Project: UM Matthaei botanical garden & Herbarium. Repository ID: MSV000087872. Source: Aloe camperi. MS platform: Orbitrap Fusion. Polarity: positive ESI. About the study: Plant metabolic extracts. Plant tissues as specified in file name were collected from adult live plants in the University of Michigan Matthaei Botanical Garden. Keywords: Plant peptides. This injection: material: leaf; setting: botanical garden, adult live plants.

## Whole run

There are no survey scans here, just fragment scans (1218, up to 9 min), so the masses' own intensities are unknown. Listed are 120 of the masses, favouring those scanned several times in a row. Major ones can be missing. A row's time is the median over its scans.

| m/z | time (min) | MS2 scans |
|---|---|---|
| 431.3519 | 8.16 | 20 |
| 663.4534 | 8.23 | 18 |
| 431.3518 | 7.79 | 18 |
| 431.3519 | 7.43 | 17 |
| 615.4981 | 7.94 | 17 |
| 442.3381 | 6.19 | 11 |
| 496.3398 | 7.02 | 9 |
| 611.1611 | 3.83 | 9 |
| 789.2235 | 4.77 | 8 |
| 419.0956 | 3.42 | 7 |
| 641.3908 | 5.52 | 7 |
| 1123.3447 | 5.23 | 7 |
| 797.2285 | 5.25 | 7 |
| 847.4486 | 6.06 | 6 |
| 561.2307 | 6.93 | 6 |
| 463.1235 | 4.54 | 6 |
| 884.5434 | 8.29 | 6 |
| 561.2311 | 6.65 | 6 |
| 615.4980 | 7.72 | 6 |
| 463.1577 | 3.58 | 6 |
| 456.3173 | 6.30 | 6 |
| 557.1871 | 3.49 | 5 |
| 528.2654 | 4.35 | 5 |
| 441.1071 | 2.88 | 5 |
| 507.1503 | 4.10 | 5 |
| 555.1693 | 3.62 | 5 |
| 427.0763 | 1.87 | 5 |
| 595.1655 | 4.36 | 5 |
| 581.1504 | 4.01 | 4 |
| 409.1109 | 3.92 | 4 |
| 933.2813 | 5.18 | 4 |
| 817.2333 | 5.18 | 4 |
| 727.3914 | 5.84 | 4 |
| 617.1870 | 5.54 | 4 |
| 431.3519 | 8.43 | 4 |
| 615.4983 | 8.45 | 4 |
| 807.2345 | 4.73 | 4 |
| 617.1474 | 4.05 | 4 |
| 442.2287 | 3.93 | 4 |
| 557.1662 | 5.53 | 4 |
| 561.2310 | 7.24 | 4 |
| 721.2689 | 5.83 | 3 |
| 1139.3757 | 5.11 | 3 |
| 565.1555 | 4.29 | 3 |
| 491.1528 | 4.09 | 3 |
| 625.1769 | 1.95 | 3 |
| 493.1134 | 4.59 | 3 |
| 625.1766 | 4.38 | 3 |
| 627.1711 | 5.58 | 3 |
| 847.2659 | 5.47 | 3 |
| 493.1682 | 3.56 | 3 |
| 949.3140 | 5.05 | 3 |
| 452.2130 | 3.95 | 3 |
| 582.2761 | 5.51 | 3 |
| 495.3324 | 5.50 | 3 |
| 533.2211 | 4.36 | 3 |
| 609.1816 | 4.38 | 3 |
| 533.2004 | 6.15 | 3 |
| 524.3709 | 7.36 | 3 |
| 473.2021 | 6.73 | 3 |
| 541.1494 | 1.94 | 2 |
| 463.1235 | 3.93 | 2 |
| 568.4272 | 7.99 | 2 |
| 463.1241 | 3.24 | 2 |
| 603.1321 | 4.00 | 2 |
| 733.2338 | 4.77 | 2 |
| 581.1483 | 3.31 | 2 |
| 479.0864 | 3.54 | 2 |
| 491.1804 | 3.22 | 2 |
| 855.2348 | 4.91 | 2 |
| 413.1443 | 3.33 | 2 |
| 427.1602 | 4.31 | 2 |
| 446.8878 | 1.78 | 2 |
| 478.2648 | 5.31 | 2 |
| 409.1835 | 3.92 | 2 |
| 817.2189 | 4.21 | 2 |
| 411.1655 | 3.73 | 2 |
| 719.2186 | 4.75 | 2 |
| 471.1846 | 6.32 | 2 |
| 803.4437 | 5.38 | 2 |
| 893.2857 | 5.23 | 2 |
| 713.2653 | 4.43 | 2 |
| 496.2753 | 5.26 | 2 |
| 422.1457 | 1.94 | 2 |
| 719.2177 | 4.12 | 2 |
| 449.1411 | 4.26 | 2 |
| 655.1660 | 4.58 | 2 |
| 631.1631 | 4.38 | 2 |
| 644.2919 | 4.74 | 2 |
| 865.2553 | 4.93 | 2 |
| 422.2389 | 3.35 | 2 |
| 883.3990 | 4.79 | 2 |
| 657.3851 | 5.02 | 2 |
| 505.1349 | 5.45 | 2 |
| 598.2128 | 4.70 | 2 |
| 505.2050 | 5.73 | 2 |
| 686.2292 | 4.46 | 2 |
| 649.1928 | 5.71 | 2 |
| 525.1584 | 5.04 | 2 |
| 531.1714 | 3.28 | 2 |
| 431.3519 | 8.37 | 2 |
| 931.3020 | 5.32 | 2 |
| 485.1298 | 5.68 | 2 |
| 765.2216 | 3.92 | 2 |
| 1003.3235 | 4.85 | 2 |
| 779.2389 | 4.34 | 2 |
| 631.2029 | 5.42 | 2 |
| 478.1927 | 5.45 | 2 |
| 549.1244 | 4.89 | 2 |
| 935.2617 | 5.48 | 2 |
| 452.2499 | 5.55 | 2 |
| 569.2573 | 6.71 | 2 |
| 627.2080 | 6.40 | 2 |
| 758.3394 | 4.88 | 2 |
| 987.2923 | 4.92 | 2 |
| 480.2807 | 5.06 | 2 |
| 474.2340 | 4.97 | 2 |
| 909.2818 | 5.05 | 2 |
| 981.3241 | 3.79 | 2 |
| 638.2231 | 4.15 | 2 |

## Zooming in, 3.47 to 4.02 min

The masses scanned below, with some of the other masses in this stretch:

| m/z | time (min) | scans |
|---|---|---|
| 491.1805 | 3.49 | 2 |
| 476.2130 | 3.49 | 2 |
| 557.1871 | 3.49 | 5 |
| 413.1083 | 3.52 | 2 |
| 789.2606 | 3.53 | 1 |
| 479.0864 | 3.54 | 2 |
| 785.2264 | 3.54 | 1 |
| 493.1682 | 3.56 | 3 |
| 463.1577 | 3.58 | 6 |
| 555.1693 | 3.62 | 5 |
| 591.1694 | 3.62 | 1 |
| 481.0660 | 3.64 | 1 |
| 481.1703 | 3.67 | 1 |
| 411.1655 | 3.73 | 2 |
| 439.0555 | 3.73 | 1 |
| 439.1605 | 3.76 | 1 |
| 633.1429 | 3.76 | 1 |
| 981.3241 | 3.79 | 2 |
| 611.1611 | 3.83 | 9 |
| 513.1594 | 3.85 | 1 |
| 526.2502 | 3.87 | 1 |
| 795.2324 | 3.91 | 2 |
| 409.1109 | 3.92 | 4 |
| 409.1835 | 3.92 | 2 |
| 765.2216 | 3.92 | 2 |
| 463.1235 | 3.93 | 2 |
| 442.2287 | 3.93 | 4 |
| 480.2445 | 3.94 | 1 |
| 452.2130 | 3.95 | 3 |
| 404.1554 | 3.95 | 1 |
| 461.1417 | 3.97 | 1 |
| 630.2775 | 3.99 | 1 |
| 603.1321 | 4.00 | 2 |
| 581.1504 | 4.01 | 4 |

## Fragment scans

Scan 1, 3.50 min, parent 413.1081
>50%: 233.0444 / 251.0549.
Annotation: Tentative composition C18H21O11+.
Peak formulas, by exact mass: m/z 251.0549 C12H11O6+ | m/z 233.0444 C12H9O5+

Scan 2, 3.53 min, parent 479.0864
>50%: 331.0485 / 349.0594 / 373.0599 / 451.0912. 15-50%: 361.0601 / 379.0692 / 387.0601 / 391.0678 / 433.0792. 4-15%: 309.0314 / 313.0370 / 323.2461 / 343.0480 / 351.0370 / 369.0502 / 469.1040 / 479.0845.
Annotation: Reads as iron adduct ion (FeC17H27O12+).

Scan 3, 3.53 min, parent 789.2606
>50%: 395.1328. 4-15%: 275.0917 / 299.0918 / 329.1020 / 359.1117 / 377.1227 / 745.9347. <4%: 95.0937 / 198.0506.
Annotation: Composition C38H45O18+; not identified further.
Peak formulas, by exact mass: m/z 395.1328 C19H23O9+ | m/z 377.1227 C19H21O8+ | m/z 359.1117 C19H19O7+ | m/z 329.1020 C18H17O6+ | m/z 299.0918 C17H15O5+ | m/z 275.0917 C15H15O5+

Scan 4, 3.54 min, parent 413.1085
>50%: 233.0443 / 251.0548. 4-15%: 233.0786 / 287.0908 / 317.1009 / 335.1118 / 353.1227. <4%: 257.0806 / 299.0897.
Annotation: Tentative composition C18H21O11+.
Peak formulas, by exact mass: m/z 335.1118 C17H19O7+ | m/z 317.1009 C17H17O6+ | m/z 287.0908 C16H15O5+ | m/z 251.0548 C12H11O6+ | m/z 233.0443 C12H9O5+

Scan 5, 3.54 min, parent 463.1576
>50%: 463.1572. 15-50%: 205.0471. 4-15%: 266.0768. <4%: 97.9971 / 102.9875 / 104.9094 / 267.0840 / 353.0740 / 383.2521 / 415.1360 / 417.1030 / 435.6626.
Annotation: [M+Na]+ of C21H28O10; best candidate, uncertain: COc1cc(C(O)C(CO)Oc2c(OC)cc(C(O)C(O)CO)cc2OC)ccc1O.
Structure candidates for C21H28O10 [M+Na]+, most likely first: 0.59 COc1cc(C(O)C(CO)Oc2c(OC)cc(C(O)C(O)CO)cc2OC)ccc1O | 0.41 other
Peak formulas, by exact mass: m/z 463.1572 C21H28NaO10+ (precursor) | m/z 415.1360 C20H24NaO8+ | m/z 267.0840 C11H16NaO6+ | m/z 266.0768 C11H15NaO6+• | m/z 205.0471 C9H10NaO4+

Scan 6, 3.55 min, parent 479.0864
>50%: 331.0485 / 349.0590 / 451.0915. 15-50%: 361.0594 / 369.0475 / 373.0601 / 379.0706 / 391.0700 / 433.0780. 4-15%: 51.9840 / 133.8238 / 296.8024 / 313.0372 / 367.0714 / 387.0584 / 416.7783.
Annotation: Reads as iron adduct ion (FeC17H27O12+).

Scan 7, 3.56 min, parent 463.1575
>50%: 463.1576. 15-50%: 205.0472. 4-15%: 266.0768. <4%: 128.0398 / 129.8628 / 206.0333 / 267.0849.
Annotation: [M+Na]+ of C21H28O10; best candidate, uncertain: COc1cc(C(O)C(CO)Oc2c(OC)cc(C(O)C(O)CO)cc2OC)ccc1O.
Structure candidates for C21H28O10 [M+Na]+, most likely first: 0.60 COc1cc(C(O)C(CO)Oc2c(OC)cc(C(O)C(O)CO)cc2OC)ccc1O | 0.40 other
Peak formulas, by exact mass: m/z 463.1576 C21H28NaO10+ (precursor) | m/z 267.0849 C11H16NaO6+ | m/z 266.0768 C11H15NaO6+• | m/z 205.0472 C9H10NaO4+

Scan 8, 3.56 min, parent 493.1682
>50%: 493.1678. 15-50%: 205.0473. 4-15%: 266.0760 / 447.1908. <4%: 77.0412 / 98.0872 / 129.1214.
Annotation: Likely formula C22H30O11 ([M+Na]+, ion C22H30NaO11+). A better scan would help confirm this.
Structure candidates for C22H30O11 [M+Na]+, most likely first: 0.16 COc1cc(C(O)C(CO)Oc2c(OC)cc(C(O)C(O)CO)cc2OC)cc(OC)c1O (in silico) | 0.84 other
Peak formulas, by exact mass: m/z 493.1678 C22H30NaO11+ (precursor) | m/z 266.0760 C11H15NaO6+• | m/z 205.0473 C9H10NaO4+

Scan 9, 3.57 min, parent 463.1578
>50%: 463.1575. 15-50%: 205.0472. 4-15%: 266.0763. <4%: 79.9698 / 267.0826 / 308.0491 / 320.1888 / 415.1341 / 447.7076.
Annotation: [M+Na]+ of C21H28O10; best candidate, uncertain: COc1cc(C(O)C(CO)Oc2c(OC)cc(C(O)C(O)CO)cc2OC)ccc1O.
Structure candidates for C21H28O10 [M+Na]+, most likely first: 0.61 COc1cc(C(O)C(CO)Oc2c(OC)cc(C(O)C(O)CO)cc2OC)ccc1O | 0.39 other
Peak formulas, by exact mass: m/z 463.1575 C21H28NaO10+ (precursor) | m/z 266.0763 C11H15NaO6+• | m/z 205.0472 C9H10NaO4+

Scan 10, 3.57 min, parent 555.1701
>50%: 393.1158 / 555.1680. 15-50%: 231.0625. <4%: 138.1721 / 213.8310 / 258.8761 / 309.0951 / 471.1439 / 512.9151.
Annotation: Composition C23H32NaO14+; not identified further.
Peak formulas, by exact mass: m/z 555.1680 C23H32NaO14+ (precursor) | m/z 393.1158 C17H22NaO9+ | m/z 309.0951 C13H18NaO7+ | m/z 231.0625 C11H12NaO4+

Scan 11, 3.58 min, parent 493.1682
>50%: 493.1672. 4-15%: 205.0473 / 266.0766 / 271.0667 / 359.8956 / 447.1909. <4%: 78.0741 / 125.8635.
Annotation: Likely formula C22H30O11 ([M+Na]+, ion C22H30NaO11+). A better scan would help confirm this.
Structure candidates for C22H30O11 [M+Na]+, most likely first: 0.16 COc1cc(C(O)C(CO)Oc2c(OC)cc(C(O)C(O)CO)cc2OC)cc(OC)c1O (in silico) | 0.84 other
Peak formulas, by exact mass: m/z 493.1672 C22H30NaO11+ (precursor) | m/z 271.0667 C8H15O10+ | m/z 266.0766 C11H15NaO6+• | m/z 205.0473 C9H10NaO4+

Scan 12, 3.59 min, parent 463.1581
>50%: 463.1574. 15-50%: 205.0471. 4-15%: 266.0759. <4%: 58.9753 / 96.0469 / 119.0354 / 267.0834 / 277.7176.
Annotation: [M+Na]+ of C21H28O10; best candidate, uncertain: COc1cc(C(O)C(CO)Oc2c(OC)cc(C(O)C(O)CO)cc2OC)ccc1O.
Structure candidates for C21H28O10 [M+Na]+, most likely first: 0.60 COc1cc(C(O)C(CO)Oc2c(OC)cc(C(O)C(O)CO)cc2OC)ccc1O | 0.40 other
Peak formulas, by exact mass: m/z 463.1574 C21H28NaO10+ (precursor) | m/z 267.0834 C11H16NaO6+ | m/z 266.0759 C11H15NaO6+• | m/z 205.0471 C9H10NaO4+

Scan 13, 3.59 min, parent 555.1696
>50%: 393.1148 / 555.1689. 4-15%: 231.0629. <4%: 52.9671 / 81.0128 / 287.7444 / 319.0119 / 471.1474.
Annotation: Tentative composition C23H32NaO14+.
Peak formulas, by exact mass: m/z 555.1689 C23H32NaO14+ (precursor) | m/z 471.1474 C19H28NaO12+ | m/z 393.1148 C17H22NaO9+ | m/z 231.0629 C11H12NaO4+

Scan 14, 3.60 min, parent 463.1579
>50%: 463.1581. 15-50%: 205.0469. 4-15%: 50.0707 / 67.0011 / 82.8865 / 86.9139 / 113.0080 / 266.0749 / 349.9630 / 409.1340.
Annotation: Tentative composition C21H28NaO10+.

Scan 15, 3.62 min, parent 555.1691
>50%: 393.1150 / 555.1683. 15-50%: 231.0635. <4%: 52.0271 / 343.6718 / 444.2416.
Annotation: Composition C23H32NaO14+; not identified further.
Peak formulas, by exact mass: m/z 555.1683 C23H32NaO14+ (precursor) | m/z 393.1150 C17H22NaO9+ | m/z 231.0635 C11H12NaO4+

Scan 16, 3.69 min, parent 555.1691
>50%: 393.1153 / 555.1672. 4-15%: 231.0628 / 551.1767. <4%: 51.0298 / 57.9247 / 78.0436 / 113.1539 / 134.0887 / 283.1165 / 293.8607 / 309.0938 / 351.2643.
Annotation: Composition C23H32NaO14+; not identified further.
Peak formulas, by exact mass: m/z 555.1672 C23H32NaO14+ (precursor) | m/z 393.1153 C17H22NaO9+ | m/z 309.0938 C13H18NaO7+ | m/z 231.0628 C11H12NaO4+

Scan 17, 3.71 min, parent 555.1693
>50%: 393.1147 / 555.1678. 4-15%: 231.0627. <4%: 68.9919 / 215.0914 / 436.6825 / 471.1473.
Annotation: Tentative composition C23H32NaO14+.
Peak formulas, by exact mass: m/z 555.1678 C23H32NaO14+ (precursor) | m/z 471.1473 C19H28NaO12+ | m/z 393.1147 C17H22NaO9+ | m/z 231.0627 C11H12NaO4+ | m/z 215.0914 C10H15O5+

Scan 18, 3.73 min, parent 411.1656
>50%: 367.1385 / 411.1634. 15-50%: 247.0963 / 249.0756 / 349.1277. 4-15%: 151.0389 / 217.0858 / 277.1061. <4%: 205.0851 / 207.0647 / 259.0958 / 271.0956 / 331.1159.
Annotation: Tentative formulas, best first: C20H27O9+ 0.87. Top candidate: [M+H]+ of C20H26O9. If C20H27O9+: assigned ions: 367.1385 C18H23O8+, 349.1277 C18H21O7+, 277.1061 C15H17O5+, 249.0756 C13H13O5+, 247.0963 C14H15O4+, 217.0858 C13H13O3+, 151.0389 C8H7O3+.

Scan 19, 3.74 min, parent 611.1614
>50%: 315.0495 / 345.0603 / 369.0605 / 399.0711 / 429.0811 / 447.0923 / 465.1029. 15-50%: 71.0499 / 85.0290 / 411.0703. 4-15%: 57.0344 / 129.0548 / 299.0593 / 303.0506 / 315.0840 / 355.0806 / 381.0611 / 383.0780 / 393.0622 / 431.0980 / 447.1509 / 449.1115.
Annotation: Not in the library, but it fragments like isovitexin 2''-O-rhamnoside (CC1OC(OC2C(c3c(O)cc4oc(-c5ccc(O)cc5)cc(=O)c4c3O)OC(CO)C(O)C2O)C(O)C(O)C1O) offset by +31.9898 = +O2. Ion C27H31O16+, neutral C27H30O16. Suggests two more oxygens. The link is tentative.
Peak formulas, by exact mass: m/z 465.1029 C21H21O12+ | m/z 447.0923 C21H19O11+ | m/z 429.0811 C21H17O10+ | m/z 399.0711 C20H15O9+ | m/z 383.0780 C20H15O8+ | m/z 369.0605 C19H13O8+ | m/z 355.0806 C19H15O7+ | m/z 345.0603 C17H13O8+ | m/z 315.0495 C16H11O7+ | m/z 303.0506 C15H11O7+ | m/z 129.0548 C6H9O3+ | m/z 85.0290 C4H5O2+ | m/z 71.0499 C4H7O+

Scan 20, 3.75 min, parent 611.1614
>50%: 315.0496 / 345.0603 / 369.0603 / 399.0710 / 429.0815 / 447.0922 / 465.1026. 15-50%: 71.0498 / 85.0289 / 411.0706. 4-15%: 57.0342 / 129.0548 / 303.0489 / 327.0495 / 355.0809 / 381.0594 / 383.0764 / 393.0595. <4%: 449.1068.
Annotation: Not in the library, but it fragments like isovitexin 2''-O-rhamnoside (CC1OC(OC2C(c3c(O)cc4oc(-c5ccc(O)cc5)cc(=O)c4c3O)OC(CO)C(O)C2O)C(O)C(O)C1O) offset by +31.9898 = +O2. Formula C27H30O16, [M+H]+. Likely change: two more oxygens. Treat the relationship as a lead only.
Peak formulas, by exact mass: m/z 465.1026 C21H21O12+ | m/z 447.0922 C21H19O11+ | m/z 429.0815 C21H17O10+ | m/z 399.0710 C20H15O9+ | m/z 383.0764 C20H15O8+ | m/z 369.0603 C19H13O8+ | m/z 355.0809 C19H15O7+ | m/z 345.0603 C17H13O8+ | m/z 327.0495 C17H11O7+ | m/z 315.0496 C16H11O7+ | m/z 303.0489 C15H11O7+ | m/z 129.0548 C6H9O3+ | m/z 85.0289 C4H5O2+ | m/z 71.0498 C4H7O+

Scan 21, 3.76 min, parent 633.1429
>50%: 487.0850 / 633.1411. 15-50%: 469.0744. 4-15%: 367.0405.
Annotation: Appears at about the same time as scan 20, and together they fit one molecule, C27H30O16, as [M+H]+ there and [M+Na]+ here. That would make the ion C27H30NaO16+.
Peak formulas, by exact mass: m/z 633.1411 C27H30NaO16+ (precursor) | m/z 487.0850 C21H20NaO12+ | m/z 469.0744 C21H18NaO11+

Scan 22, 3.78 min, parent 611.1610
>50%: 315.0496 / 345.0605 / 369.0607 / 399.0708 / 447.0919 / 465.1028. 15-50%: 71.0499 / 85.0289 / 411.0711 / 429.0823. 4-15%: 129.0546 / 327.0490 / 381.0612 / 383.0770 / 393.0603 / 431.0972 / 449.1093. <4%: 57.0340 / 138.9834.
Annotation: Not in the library, but it fragments like isovitexin 2''-O-rhamnoside (CC1OC(OC2C(c3c(O)cc4oc(-c5ccc(O)cc5)cc(=O)c4c3O)OC(CO)C(O)C2O)C(O)C(O)C1O) offset by +31.9898 = +O2. That gives C27H30O16 ([M+H]+). Suggests two more oxygens. The scaffold is a hypothesis.
Peak formulas, by exact mass: m/z 465.1028 C21H21O12+ | m/z 447.0919 C21H19O11+ | m/z 429.0823 C21H17O10+ | m/z 399.0708 C20H15O9+ | m/z 383.0770 C20H15O8+ | m/z 369.0607 C19H13O8+ | m/z 345.0605 C17H13O8+ | m/z 327.0490 C17H11O7+ | m/z 315.0496 C16H11O7+ | m/z 129.0546 C6H9O3+ | m/z 85.0289 C4H5O2+ | m/z 71.0499 C4H7O+

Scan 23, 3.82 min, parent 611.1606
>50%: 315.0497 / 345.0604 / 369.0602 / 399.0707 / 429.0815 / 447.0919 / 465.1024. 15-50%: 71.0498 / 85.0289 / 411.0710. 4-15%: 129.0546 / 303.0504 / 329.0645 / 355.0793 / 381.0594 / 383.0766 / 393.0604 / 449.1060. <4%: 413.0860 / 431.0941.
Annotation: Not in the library, but it fragments like isovitexin 2''-O-rhamnoside (CC1OC(OC2C(c3c(O)cc4oc(-c5ccc(O)cc5)cc(=O)c4c3O)OC(CO)C(O)C2O)C(O)C(O)C1O) offset by +31.9898 = +O2. So [M+H]+ of C27H30O16. Probably two more oxygens; the site is not known. The scaffold is a hypothesis.
Peak formulas, by exact mass: m/z 465.1024 C21H21O12+ | m/z 447.0919 C21H19O11+ | m/z 429.0815 C21H17O10+ | m/z 399.0707 C20H15O9+ | m/z 383.0766 C20H15O8+ | m/z 369.0602 C19H13O8+ | m/z 345.0604 C17H13O8+ | m/z 329.0645 C17H13O7+ | m/z 315.0497 C16H11O7+ | m/z 303.0504 C15H11O7+ | m/z 129.0546 C6H9O3+ | m/z 85.0289 C4H5O2+ | m/z 71.0498 C4H7O+

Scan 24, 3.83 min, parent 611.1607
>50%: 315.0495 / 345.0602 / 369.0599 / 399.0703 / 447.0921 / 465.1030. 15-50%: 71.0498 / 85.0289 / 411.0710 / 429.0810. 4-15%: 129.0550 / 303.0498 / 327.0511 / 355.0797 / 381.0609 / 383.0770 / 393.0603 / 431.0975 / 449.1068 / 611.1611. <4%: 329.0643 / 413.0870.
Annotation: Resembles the [M+H]+ spectrum of isovitexin 2''-O-rhamnoside (CC1OC(OC2C(c3c(O)cc4oc(-c5ccc(O)cc5)cc(=O)c4c3O)OC(CO)C(O)C2O)C(O)C(O)C1O, m/z 579.1708); the precursor differs by +O2. Formula C27H30O16, [M+H]+. Probably two more oxygens; the site is not known. The scaffold is a hypothesis.
Peak formulas, by exact mass: m/z 611.1611 C27H31O16+ (precursor) | m/z 465.1030 C21H21O12+ | m/z 447.0921 C21H19O11+ | m/z 429.0810 C21H17O10+ | m/z 399.0703 C20H15O9+ | m/z 383.0770 C20H15O8+ | m/z 369.0599 C19H13O8+ | m/z 345.0602 C17H13O8+ | m/z 329.0643 C17H13O7+ | m/z 327.0511 C17H11O7+ | m/z 315.0495 C16H11O7+ | m/z 303.0498 C15H11O7+ | m/z 129.0550 C6H9O3+ | m/z 85.0289 C4H5O2+ | m/z 71.0498 C4H7O+

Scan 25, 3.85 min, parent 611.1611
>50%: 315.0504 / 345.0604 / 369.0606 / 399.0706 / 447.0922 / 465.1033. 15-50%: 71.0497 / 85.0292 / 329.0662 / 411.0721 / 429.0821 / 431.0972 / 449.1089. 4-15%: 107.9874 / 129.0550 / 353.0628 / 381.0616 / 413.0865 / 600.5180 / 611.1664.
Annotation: Level 3: related to the [M+H-H2O]+ ion of Neoeriocitrin, CC1OC(OC2C(Oc3cc(O)c4c(c3)OC(c3ccc(O)c(O)c3)CC4=O)OC(CO)C(O)C2O)C(O)C(O)C1O, with +O2 (+31.9898 Da). That gives C27H31O16+. The formula is firmer than the structure.
Peak formulas, by exact mass: m/z 611.1664 C27H31O16+ (precursor) | m/z 465.1033 C21H21O12+ | m/z 449.1089 C21H21O11+ | m/z 447.0922 C21H19O11+ | m/z 431.0972 C21H19O10+ | m/z 429.0821 C21H17O10+ | m/z 413.0865 C21H17O9+ | m/z 399.0706 C20H15O9+ | m/z 369.0606 C19H13O8+ | m/z 345.0604 C17H13O8+ | m/z 329.0662 C17H13O7+ | m/z 315.0504 C16H11O7+ | m/z 129.0550 C6H9O3+ | m/z 85.0292 C4H5O2+ | m/z 71.0497 C4H7O+

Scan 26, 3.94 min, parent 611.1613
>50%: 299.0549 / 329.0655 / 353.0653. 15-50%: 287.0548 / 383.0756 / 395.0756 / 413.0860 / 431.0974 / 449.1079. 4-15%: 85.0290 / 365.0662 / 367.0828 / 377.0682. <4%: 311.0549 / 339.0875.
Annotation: Composition C27H31O16+; not identified further. Likely class: Flavonoids.
Peak formulas, by exact mass: m/z 449.1079 C21H21O11+ | m/z 431.0974 C21H19O10+ | m/z 413.0860 C21H17O9+ | m/z 383.0756 C20H15O8+ | m/z 367.0828 C20H15O7+ | m/z 353.0653 C19H13O7+ | m/z 329.0655 C17H13O7+ | m/z 299.0549 C16H11O6+ | m/z 287.0548 C15H11O6+ | m/z 85.0290 C4H5O2+

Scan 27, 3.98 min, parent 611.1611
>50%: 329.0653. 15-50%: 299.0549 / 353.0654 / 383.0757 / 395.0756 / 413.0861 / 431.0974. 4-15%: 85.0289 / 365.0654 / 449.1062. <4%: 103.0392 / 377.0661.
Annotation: Composition C27H31O16+; not identified further.
Peak formulas, by exact mass: m/z 449.1062 C21H21O11+ | m/z 431.0974 C21H19O10+ | m/z 413.0861 C21H17O9+ | m/z 383.0757 C20H15O8+ | m/z 353.0654 C19H13O7+ | m/z 329.0653 C17H13O7+ | m/z 299.0549 C16H11O6+ | m/z 85.0289 C4H5O2+

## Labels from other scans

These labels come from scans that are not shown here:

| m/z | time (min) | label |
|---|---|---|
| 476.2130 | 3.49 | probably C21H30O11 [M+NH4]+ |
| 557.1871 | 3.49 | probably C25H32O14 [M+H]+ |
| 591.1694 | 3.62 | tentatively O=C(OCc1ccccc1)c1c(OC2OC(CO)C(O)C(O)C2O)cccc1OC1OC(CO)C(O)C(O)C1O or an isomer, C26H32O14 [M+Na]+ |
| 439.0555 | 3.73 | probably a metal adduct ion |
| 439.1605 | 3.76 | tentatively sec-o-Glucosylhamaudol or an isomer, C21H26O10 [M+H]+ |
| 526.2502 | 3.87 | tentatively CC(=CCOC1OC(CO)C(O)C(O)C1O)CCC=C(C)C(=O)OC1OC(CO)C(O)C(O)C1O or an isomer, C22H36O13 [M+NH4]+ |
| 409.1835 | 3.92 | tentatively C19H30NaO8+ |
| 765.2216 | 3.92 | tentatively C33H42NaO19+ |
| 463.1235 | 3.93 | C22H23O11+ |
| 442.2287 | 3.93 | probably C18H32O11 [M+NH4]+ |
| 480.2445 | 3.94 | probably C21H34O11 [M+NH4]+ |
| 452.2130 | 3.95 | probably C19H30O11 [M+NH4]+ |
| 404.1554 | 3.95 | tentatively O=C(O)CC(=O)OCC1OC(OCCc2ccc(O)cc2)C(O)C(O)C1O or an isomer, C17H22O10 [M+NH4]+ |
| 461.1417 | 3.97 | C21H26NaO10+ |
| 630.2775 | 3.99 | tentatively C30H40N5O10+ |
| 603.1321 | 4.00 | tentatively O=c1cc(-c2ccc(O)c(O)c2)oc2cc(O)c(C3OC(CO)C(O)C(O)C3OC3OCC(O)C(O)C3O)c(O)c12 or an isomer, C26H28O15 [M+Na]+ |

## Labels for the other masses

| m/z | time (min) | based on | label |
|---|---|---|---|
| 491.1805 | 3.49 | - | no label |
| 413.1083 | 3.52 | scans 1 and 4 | tentatively C18H21O11+ |
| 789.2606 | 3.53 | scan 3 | C38H45O18+ |
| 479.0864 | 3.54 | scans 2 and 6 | probably an iron adduct ion |
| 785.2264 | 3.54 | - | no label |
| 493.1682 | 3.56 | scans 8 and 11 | probably C22H30O11 [M+Na]+ |
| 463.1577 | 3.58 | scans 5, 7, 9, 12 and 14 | tentatively COc1cc(C(O)C(CO)Oc2c(OC)cc(C(O)C(O)CO)cc2OC)ccc1O, C21H28O10 [M+Na]+ |
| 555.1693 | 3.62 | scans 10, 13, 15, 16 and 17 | C23H32NaO14+ |
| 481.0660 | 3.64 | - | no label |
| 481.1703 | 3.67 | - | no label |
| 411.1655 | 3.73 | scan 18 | no label |
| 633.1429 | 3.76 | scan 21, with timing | probably [M+Na]+ of the molecule that gives 611.1611 (C27H30O16) |
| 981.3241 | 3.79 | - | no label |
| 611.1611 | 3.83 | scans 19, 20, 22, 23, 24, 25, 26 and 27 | probably C27H30O16 [M+H]+ |
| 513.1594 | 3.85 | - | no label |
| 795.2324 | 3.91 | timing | probably [2M+Na]+ of the molecule that gives 404.1554 (C17H22O10) |
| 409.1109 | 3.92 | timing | probably [M+Na]+ of the molecule that gives 404.1554 (C17H22O10) |
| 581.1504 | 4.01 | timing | probably [M+H]+ of the molecule that gives 603.1321 (C26H28O15) |

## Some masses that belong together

- At 3.83 min, 2 masses probably come from one molecule, C27H30O16: 611.1611 [M+H]+ and 633.1429 [M+Na]+.
- At 3.95 min, 3 masses probably come from one molecule, tentatively O=C(O)CC(=O)OCC1OC(OCCc2ccc(O)cc2)C(O)C(O)C1O or an isomer (C17H22O10): 404.1554 [M+NH4]+, 409.1109 [M+Na]+ and 795.2324 [2M+Na]+.
- At 4.00 min, 2 masses probably come from one molecule, tentatively O=c1cc(-c2ccc(O)c(O)c2)oc2cc(O)c(C3OC(CO)C(O)C(O)C3OC3OCC(O)C(O)C3O)c(O)c12 or an isomer (C26H28O15): 603.1321 [M+Na]+ and 581.1504 [M+H]+.